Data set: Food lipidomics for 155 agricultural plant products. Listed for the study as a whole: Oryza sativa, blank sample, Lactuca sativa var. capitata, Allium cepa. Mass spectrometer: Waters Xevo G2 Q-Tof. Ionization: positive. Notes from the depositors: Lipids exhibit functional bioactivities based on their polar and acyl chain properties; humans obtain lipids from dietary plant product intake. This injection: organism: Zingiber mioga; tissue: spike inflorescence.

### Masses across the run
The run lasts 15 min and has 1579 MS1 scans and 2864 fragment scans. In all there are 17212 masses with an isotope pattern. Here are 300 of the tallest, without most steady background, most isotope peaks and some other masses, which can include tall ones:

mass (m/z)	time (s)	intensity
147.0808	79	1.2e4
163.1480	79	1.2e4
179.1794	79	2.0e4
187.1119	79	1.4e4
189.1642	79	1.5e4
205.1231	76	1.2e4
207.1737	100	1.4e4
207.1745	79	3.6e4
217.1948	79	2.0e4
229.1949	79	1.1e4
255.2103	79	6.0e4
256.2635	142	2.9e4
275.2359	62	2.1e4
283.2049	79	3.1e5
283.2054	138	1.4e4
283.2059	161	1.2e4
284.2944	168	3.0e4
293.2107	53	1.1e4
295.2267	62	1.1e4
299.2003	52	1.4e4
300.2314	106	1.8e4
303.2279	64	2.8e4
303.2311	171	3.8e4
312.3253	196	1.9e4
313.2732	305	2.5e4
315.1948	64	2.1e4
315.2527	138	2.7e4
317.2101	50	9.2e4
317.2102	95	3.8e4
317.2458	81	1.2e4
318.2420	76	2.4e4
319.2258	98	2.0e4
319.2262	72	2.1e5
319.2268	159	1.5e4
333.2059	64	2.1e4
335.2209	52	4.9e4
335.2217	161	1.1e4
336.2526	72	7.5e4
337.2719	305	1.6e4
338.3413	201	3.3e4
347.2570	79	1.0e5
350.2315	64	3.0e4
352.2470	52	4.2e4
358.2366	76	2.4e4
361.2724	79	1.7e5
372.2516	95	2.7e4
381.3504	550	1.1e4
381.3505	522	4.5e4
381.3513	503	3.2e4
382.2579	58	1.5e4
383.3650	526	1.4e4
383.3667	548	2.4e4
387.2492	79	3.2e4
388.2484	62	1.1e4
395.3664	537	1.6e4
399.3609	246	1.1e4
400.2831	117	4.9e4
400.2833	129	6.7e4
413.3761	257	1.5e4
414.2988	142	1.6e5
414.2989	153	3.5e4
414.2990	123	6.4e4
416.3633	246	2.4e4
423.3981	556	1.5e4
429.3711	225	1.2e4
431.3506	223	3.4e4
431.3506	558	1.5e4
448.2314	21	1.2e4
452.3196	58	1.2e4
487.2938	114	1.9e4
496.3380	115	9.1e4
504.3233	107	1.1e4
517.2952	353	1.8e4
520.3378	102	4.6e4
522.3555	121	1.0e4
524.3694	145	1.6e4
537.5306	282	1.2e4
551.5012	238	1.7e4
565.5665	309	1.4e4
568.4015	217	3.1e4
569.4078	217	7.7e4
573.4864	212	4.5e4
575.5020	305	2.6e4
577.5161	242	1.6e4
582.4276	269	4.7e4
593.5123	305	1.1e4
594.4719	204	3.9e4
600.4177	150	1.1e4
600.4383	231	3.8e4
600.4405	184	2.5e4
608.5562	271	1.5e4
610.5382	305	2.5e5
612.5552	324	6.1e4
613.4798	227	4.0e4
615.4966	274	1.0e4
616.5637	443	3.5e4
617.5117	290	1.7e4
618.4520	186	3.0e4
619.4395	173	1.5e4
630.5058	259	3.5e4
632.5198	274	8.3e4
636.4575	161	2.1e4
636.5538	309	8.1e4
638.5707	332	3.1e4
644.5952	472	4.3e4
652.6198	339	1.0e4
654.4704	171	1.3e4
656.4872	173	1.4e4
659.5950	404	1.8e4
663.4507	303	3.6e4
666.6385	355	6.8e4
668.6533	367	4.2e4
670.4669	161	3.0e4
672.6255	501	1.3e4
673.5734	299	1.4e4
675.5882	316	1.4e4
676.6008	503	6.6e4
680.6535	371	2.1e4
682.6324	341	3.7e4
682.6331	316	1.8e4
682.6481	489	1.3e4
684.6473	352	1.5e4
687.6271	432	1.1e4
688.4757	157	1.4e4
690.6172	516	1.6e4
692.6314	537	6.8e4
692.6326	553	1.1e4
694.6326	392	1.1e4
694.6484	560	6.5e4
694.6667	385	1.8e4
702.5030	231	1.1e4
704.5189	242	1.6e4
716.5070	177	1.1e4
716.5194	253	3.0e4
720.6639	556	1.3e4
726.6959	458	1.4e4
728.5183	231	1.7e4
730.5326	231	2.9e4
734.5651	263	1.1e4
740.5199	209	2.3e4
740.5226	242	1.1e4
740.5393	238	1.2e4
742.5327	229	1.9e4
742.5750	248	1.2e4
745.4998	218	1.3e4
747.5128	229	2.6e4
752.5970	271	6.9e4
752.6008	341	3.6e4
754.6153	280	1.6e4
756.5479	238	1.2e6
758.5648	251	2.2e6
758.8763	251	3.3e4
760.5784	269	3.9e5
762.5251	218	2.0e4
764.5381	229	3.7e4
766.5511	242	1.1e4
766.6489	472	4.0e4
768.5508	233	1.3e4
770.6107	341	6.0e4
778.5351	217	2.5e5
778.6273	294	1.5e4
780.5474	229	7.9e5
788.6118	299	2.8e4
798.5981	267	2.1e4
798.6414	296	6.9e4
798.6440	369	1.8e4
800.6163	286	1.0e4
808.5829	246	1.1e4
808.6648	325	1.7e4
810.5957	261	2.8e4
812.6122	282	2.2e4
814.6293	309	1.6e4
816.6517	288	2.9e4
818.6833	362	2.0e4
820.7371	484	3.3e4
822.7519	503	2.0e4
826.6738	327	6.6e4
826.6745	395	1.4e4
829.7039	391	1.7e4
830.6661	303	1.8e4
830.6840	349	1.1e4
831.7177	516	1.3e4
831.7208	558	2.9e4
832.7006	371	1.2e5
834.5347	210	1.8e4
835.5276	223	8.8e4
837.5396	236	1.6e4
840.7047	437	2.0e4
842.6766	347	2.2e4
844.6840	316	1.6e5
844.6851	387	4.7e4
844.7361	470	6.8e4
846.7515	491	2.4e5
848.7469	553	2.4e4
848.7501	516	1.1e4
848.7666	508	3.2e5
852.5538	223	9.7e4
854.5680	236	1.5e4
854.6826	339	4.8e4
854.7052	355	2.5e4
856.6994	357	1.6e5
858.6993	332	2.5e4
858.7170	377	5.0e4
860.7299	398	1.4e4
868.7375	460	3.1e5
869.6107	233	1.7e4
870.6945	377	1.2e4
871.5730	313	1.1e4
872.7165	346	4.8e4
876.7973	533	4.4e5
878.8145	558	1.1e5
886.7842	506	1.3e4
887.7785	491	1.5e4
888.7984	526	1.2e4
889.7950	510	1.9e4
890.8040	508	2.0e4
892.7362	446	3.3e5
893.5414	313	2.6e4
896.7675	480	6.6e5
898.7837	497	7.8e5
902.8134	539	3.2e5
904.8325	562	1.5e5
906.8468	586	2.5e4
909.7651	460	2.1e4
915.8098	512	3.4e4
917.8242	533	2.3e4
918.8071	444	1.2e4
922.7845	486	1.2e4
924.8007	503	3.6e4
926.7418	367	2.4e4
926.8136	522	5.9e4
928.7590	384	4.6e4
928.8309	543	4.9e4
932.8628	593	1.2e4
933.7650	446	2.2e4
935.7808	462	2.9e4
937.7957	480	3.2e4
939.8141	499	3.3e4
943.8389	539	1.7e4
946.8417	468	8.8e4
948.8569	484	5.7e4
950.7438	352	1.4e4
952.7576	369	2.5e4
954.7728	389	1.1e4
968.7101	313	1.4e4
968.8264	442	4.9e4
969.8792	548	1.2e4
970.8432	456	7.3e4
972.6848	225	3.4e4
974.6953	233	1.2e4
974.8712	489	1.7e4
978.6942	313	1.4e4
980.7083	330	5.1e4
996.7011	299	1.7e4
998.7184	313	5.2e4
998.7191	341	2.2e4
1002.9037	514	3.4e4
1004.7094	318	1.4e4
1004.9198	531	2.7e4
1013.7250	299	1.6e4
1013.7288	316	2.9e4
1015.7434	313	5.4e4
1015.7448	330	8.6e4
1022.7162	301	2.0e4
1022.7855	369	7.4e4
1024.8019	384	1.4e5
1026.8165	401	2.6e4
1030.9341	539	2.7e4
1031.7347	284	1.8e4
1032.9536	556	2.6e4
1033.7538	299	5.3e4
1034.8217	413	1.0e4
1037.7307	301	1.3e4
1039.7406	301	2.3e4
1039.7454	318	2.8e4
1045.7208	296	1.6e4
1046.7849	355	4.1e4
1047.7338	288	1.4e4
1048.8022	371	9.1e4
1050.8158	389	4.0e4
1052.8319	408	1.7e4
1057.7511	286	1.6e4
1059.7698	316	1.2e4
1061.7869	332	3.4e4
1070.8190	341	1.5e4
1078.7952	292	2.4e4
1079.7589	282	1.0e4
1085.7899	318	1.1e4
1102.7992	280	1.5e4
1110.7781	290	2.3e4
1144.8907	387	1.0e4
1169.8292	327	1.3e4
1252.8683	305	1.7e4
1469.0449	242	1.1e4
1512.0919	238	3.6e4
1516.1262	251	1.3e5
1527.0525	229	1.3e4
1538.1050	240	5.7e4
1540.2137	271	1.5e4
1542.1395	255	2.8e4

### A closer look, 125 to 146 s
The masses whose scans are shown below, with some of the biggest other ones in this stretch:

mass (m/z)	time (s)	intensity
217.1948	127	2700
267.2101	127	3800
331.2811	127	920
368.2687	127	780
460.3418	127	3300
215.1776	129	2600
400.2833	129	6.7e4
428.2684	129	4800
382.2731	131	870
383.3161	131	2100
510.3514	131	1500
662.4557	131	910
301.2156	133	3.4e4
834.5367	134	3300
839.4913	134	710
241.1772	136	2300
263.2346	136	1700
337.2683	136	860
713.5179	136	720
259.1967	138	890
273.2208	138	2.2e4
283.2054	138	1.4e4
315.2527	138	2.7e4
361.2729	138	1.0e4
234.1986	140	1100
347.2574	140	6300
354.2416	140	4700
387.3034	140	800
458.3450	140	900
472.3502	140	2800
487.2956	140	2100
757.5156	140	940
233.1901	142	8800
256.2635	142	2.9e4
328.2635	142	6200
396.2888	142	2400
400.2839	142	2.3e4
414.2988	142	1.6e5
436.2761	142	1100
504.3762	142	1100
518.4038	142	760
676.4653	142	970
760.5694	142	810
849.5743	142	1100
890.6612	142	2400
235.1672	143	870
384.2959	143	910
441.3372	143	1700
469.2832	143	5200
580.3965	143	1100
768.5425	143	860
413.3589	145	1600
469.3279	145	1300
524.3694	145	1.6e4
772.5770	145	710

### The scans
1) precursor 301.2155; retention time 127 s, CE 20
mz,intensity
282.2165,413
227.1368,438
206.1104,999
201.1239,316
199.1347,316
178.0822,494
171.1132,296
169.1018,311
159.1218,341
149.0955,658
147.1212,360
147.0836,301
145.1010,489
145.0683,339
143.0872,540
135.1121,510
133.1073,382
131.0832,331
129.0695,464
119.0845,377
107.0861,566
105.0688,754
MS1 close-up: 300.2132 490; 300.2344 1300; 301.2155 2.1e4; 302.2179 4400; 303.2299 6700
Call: Ion formula C20H29O2+; adduct and structure open. Some main peaks are unassigned, so the spectrum may be mixed.

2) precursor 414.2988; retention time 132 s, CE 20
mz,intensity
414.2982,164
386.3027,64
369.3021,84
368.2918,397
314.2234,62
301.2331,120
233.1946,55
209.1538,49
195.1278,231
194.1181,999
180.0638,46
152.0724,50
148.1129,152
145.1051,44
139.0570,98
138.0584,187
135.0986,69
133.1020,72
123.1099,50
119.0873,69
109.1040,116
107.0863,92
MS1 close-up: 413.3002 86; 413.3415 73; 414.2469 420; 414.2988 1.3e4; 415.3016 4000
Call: Ion formula C26H40NO3+; adduct and structure open.
Peak assignments: 414.2982 precursor; 209.1538 C13H21O2+; 194.1181 C11H16NO2+; 148.1129 C10H14N+; 133.1020 C10H13+; 107.0863 C8H11+

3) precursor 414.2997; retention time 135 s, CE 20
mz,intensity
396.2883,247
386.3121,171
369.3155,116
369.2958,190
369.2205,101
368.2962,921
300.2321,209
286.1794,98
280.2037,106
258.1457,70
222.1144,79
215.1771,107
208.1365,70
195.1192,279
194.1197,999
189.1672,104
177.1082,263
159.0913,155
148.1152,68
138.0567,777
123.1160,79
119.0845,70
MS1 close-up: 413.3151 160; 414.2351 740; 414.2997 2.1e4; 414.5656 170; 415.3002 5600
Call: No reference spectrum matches. No confident formula. Mass differences fit CH2O2 to 368.2962. Low-mass fragments fit 159.0913 C10H11N2+, 123.1160 C9H15+. Often a marker: 159.0913 (tryptophan immonium); isomers are possible.

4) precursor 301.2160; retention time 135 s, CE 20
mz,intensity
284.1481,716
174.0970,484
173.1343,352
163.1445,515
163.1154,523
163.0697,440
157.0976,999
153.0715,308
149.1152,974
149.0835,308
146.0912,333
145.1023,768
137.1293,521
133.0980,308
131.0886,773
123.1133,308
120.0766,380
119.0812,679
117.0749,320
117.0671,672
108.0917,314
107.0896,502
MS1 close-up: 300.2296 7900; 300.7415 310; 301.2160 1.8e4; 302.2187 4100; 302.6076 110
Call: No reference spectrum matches. No confident formula.

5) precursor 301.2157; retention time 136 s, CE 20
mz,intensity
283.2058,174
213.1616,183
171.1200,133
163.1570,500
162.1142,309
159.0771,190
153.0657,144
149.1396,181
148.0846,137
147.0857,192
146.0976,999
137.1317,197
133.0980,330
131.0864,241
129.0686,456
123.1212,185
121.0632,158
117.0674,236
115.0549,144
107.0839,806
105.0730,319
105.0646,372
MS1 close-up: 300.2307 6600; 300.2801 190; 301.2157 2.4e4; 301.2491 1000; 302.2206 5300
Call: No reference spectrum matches. No confident formula. Mass differences fit H2O to 283.2058. Low-mass fragments fit 137.1317 C10H17+, 131.0864 C10H11+, 115.0549 C9H7+.

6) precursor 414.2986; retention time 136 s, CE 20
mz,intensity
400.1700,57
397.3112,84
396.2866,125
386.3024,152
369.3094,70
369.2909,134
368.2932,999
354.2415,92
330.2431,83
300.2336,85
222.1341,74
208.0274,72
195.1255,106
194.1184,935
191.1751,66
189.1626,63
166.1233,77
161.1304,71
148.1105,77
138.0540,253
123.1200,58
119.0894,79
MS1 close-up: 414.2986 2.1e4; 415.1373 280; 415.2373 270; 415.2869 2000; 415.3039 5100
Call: Ion formula probably C26H40NO3+. A better scan would help confirm this.
Peak assignments: 368.2932 C25H38NO+ (loss of CH2O2); 354.2415 C23H32NO2+ (loss of C3H8O); 330.2431 C21H32NO2+ (loss of C5H8O); 300.2336 C20H30NO+; 195.1255 C11H17NO2+•; 194.1184 C11H16NO2+; 166.1233 C10H16NO+

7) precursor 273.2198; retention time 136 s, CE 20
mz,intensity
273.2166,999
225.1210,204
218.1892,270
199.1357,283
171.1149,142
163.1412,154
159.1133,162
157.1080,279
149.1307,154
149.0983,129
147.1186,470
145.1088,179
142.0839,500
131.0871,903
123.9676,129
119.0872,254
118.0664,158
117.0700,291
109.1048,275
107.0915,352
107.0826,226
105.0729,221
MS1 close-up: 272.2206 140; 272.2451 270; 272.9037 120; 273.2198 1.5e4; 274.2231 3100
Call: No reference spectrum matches. No confident formula. Low-mass fragments fit 117.0700 C9H9+.

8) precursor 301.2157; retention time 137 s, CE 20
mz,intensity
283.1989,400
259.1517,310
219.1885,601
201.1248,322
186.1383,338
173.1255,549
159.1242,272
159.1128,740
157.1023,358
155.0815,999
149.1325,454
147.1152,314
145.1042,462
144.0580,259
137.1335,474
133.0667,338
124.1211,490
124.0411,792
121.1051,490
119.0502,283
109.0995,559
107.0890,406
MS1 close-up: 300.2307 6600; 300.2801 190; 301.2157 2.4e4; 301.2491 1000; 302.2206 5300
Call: Ion formula probably C20H29O2+. Some main peaks are unassigned, so the spectrum may be mixed.

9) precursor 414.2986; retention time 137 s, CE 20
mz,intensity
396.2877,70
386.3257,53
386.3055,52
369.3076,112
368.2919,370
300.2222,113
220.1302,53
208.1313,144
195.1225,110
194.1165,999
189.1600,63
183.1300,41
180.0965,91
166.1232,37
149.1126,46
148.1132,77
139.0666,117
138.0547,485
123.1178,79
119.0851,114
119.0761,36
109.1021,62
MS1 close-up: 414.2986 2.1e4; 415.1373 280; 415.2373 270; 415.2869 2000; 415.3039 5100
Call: Ion formula probably C26H40NO3+. A better scan would help confirm this.
Peak assignments: 396.2877 C26H38NO2+ (loss of H2O); 386.3055 C25H40NO2+ (loss of CO); 194.1165 C11H16NO2+; 138.0547 C7H8NO2+; 123.1178 C9H15+; 119.0851 C9H11+; 109.1021 C8H13+

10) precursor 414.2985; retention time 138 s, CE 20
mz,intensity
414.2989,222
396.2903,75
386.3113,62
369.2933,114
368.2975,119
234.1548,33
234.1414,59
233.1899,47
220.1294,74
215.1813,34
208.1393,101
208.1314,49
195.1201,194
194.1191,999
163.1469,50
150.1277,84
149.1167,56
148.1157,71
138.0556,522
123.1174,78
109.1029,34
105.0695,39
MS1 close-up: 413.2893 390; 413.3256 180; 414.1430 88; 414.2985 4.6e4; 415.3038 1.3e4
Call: Ion formula probably C26H40NO3+. A better scan would help confirm this.

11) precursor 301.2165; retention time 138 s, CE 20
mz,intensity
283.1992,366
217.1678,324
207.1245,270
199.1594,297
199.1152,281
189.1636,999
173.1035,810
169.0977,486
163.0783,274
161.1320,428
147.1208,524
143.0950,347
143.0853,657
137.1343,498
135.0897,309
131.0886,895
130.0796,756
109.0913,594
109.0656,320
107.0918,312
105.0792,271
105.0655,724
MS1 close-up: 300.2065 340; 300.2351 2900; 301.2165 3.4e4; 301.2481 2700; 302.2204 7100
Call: Ion formula probably C20H29O2+. A better scan would help confirm this. Some main peaks are unassigned, so the spectrum may be mixed.

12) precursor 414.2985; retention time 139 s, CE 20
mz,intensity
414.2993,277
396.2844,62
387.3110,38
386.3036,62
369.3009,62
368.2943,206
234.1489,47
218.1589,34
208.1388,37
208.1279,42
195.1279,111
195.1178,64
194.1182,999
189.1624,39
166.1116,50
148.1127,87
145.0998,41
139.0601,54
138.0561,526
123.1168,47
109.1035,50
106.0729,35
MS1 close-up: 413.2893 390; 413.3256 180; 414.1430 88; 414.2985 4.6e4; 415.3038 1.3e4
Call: Ion formula probably C26H40NO3+. A better scan would help confirm this.
Peak assignments: 414.2993 precursor; 386.3036 C25H40NO2+ (loss of CO); 368.2943 C25H38NO+ (loss of CH2O2); 234.1489 C14H20NO2+; 195.1178 C15H15+; 194.1182 C11H16NO2+; 148.1127 C10H14N+; 123.1168 C9H15+

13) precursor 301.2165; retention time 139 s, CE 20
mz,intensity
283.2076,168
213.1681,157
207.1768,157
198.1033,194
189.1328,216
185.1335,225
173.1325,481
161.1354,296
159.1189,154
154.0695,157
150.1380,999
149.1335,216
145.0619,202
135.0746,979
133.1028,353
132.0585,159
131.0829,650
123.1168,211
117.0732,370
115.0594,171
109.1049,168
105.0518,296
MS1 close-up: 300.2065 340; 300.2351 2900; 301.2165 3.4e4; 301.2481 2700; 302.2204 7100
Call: Ion formula probably C20H29O2+. A better scan would help confirm this. Some main peaks are unassigned, so the spectrum may be mixed.

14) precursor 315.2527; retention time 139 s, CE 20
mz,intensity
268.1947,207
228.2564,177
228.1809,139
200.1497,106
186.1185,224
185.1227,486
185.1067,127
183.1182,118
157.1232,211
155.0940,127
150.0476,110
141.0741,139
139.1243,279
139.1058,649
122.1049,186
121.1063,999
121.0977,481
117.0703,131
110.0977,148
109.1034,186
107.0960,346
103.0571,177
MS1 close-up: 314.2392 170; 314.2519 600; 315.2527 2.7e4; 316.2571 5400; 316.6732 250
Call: Ion formula C18H35O4+; adduct and structure open. A better scan would help confirm this. Some main peaks are unassigned, so the spectrum may be mixed.

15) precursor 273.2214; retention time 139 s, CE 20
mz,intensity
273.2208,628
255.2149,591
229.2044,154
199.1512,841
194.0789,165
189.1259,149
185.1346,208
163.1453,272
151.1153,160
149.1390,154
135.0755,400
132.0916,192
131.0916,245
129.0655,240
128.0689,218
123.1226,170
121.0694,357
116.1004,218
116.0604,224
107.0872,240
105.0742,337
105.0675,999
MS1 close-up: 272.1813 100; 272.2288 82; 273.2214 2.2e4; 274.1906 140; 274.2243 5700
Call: Ion formula C19H29O+; adduct and structure open. A better scan would help confirm this. Some main peaks are unassigned, so the spectrum may be mixed.

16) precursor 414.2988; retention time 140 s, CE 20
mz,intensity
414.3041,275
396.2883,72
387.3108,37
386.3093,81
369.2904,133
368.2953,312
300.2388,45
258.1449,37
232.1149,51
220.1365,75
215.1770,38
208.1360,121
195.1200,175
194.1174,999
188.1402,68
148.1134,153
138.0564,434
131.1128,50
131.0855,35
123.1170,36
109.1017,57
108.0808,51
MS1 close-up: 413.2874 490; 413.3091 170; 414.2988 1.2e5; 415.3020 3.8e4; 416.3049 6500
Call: Ion formula probably C26H40NO3+. A better scan would help confirm this.
Peak assignments: 414.3041 precursor; 396.2883 C26H38NO2+ (loss of H2O); 368.2953 C25H38NO+ (loss of CH2O2); 194.1174 C11H16NO2+; 109.1017 C8H13+; 108.0808 C7H10N+

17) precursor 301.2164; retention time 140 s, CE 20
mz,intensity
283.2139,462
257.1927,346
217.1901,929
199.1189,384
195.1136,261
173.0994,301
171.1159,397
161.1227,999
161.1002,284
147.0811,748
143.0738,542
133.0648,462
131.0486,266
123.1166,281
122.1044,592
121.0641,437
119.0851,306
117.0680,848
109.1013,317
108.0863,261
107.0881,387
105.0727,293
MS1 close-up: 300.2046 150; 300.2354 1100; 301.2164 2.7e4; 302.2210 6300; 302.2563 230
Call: Ion formula probably C20H29O2+. A better scan would help confirm this. Some main peaks are unassigned, so the spectrum may be mixed.

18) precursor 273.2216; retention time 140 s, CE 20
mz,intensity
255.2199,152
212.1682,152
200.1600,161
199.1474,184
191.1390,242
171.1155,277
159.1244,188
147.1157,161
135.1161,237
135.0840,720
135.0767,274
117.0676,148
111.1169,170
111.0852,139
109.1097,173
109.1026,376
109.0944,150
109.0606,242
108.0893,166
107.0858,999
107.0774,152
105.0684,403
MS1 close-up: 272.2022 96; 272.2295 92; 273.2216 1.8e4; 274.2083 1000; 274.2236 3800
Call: Ion formula C19H29O+; adduct and structure open. A better scan would help confirm this.

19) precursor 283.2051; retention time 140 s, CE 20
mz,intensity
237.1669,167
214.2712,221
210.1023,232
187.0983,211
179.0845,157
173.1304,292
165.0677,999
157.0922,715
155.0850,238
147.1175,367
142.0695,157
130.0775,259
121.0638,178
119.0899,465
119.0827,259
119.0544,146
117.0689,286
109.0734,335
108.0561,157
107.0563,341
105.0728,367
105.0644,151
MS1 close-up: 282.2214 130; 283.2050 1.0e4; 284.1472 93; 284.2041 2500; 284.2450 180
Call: Ion formula probably C20H27O+. Some main peaks are unassigned, so the spectrum may be mixed.

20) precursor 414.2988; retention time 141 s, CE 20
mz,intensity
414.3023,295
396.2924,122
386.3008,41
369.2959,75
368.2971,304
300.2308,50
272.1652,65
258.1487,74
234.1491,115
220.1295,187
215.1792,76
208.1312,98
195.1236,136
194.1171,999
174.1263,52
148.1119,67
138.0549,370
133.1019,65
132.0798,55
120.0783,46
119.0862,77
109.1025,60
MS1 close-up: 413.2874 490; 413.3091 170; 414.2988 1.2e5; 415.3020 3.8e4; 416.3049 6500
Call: Ion formula C26H40NO3+; adduct and structure open.
Peak assignments: 414.3023 precursor; 300.2308 C20H30NO+; 272.1652 C17H22NO2+; 258.1487 C16H20NO2+; 234.1491 C14H20NO2+; 215.1792 C16H23+; 194.1171 C11H16NO2+; 148.1119 C10H14N+; 138.0549 C7H8NO2+; 133.1019 C10H13+; 132.0798 C9H10N+; 119.0862 C9H11+

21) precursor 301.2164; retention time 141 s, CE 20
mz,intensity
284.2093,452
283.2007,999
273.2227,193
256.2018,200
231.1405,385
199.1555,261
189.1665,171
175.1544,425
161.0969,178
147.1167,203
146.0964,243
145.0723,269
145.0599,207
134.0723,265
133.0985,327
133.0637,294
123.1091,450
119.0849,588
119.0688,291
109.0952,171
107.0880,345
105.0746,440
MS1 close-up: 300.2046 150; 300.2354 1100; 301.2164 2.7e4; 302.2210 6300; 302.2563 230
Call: Ion formula probably C20H29O2+. A better scan would help confirm this. Some main peaks are unassigned, so the spectrum may be mixed.

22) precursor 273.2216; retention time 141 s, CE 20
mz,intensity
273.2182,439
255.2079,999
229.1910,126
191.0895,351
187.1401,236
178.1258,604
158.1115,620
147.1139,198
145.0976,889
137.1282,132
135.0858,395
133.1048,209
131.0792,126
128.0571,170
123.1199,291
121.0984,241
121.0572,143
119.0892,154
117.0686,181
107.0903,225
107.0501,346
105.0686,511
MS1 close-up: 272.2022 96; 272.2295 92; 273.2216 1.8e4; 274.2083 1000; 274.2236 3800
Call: Ion formula probably C19H29O+. Some main peaks are unassigned, so the spectrum may be mixed.

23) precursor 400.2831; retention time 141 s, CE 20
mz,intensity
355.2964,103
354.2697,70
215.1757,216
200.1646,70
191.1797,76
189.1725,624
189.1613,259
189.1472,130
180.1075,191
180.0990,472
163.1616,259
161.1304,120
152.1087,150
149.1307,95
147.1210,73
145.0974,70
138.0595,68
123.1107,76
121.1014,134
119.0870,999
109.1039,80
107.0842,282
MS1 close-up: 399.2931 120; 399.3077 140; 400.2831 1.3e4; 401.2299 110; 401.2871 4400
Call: Ion formula probably C25H38NO3+. A better scan would help confirm this.

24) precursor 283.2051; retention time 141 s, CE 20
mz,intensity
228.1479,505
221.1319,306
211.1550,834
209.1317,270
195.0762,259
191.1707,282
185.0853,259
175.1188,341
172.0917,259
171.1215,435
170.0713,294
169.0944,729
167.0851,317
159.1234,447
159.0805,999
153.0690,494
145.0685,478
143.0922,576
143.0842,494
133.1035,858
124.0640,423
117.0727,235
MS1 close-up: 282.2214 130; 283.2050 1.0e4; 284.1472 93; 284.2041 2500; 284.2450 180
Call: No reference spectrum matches. No confident formula.

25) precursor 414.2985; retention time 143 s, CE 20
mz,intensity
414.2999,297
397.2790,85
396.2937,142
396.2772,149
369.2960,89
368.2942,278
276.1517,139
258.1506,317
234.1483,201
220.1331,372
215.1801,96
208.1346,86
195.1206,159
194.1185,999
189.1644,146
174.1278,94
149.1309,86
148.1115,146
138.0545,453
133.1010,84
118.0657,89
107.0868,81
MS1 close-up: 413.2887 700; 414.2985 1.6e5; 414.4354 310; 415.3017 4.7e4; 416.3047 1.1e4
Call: Ion formula C26H40NO3+; adduct and structure open.
Peak assignments: 414.2999 precursor; 368.2942 C25H38NO+ (loss of CH2O2); 234.1483 C14H20NO2+; 220.1331 C13H18NO2+; 215.1801 C16H23+; 194.1185 C11H16NO2+; 189.1644 C14H21+; 174.1278 C12H16N+; 148.1115 C10H14N+; 138.0545 C7H8NO2+; 133.1010 C10H13+; 118.0657 C8H8N+

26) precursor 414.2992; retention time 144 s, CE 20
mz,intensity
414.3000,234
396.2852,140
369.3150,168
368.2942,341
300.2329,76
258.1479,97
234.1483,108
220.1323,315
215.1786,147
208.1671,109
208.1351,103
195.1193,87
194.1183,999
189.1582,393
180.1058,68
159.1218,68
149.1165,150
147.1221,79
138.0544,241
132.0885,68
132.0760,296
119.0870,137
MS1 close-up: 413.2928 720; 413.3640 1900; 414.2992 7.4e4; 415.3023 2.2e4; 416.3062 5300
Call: Ion formula C26H40NO3+; adduct and structure open.
Peak assignments: 414.3000 precursor; 368.2942 C25H38NO+ (loss of CH2O2); 300.2329 C20H30NO+; 258.1479 C16H20NO2+; 234.1483 C14H20NO2+; 220.1323 C13H18NO2+; 215.1786 C16H23+; 194.1183 C11H16NO2+; 149.1165 C7H17O3+; 138.0544 C7H8NO2+

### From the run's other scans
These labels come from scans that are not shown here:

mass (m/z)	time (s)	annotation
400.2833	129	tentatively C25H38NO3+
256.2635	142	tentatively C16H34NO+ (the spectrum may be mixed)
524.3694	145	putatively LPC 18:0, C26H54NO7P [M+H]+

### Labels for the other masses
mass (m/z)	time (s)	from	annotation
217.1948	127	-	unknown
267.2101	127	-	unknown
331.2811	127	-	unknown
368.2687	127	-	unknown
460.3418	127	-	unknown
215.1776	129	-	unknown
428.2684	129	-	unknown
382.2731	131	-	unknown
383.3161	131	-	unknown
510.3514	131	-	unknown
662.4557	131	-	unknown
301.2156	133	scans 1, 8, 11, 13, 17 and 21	probably C20H29O2+ (the spectrum may be mixed)
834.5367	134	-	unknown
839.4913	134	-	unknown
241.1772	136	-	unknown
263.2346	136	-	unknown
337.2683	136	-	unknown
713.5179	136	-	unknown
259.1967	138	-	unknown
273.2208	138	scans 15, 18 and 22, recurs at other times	probably C19H29O+ (the spectrum may be mixed) (perhaps background, or a peak's tail)
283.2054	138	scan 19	tentatively C20H27O+ (the spectrum may be mixed)
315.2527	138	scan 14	probably C18H35O4+ (the spectrum may be mixed)
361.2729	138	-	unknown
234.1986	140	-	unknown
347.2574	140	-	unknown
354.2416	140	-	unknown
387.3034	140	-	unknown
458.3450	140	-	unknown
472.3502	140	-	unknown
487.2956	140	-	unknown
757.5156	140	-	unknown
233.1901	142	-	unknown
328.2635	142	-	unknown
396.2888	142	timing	probably [M+H-H2O]+ of the molecule that gives 414.2988 (C26H39NO3)
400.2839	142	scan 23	tentatively C25H38NO3+
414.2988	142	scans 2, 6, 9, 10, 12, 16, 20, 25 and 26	C26H40NO3+, which with 396.2888 and 849.5743 fits [M+H]+ of C26H39NO3
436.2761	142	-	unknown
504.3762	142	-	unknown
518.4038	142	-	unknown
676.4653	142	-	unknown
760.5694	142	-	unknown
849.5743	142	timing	probably [2M+Na]+ of the molecule that gives 414.2988 (C26H39NO3)
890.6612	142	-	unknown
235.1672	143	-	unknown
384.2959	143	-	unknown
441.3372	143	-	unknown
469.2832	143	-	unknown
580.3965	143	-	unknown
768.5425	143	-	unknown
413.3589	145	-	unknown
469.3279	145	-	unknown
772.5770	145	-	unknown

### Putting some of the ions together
- At 142 s, 3 masses probably come from one molecule, C26H39NO3: 414.2988 [M+H]+, 396.2888 [M+H-H2O]+ and 849.5743 [2M+Na]+.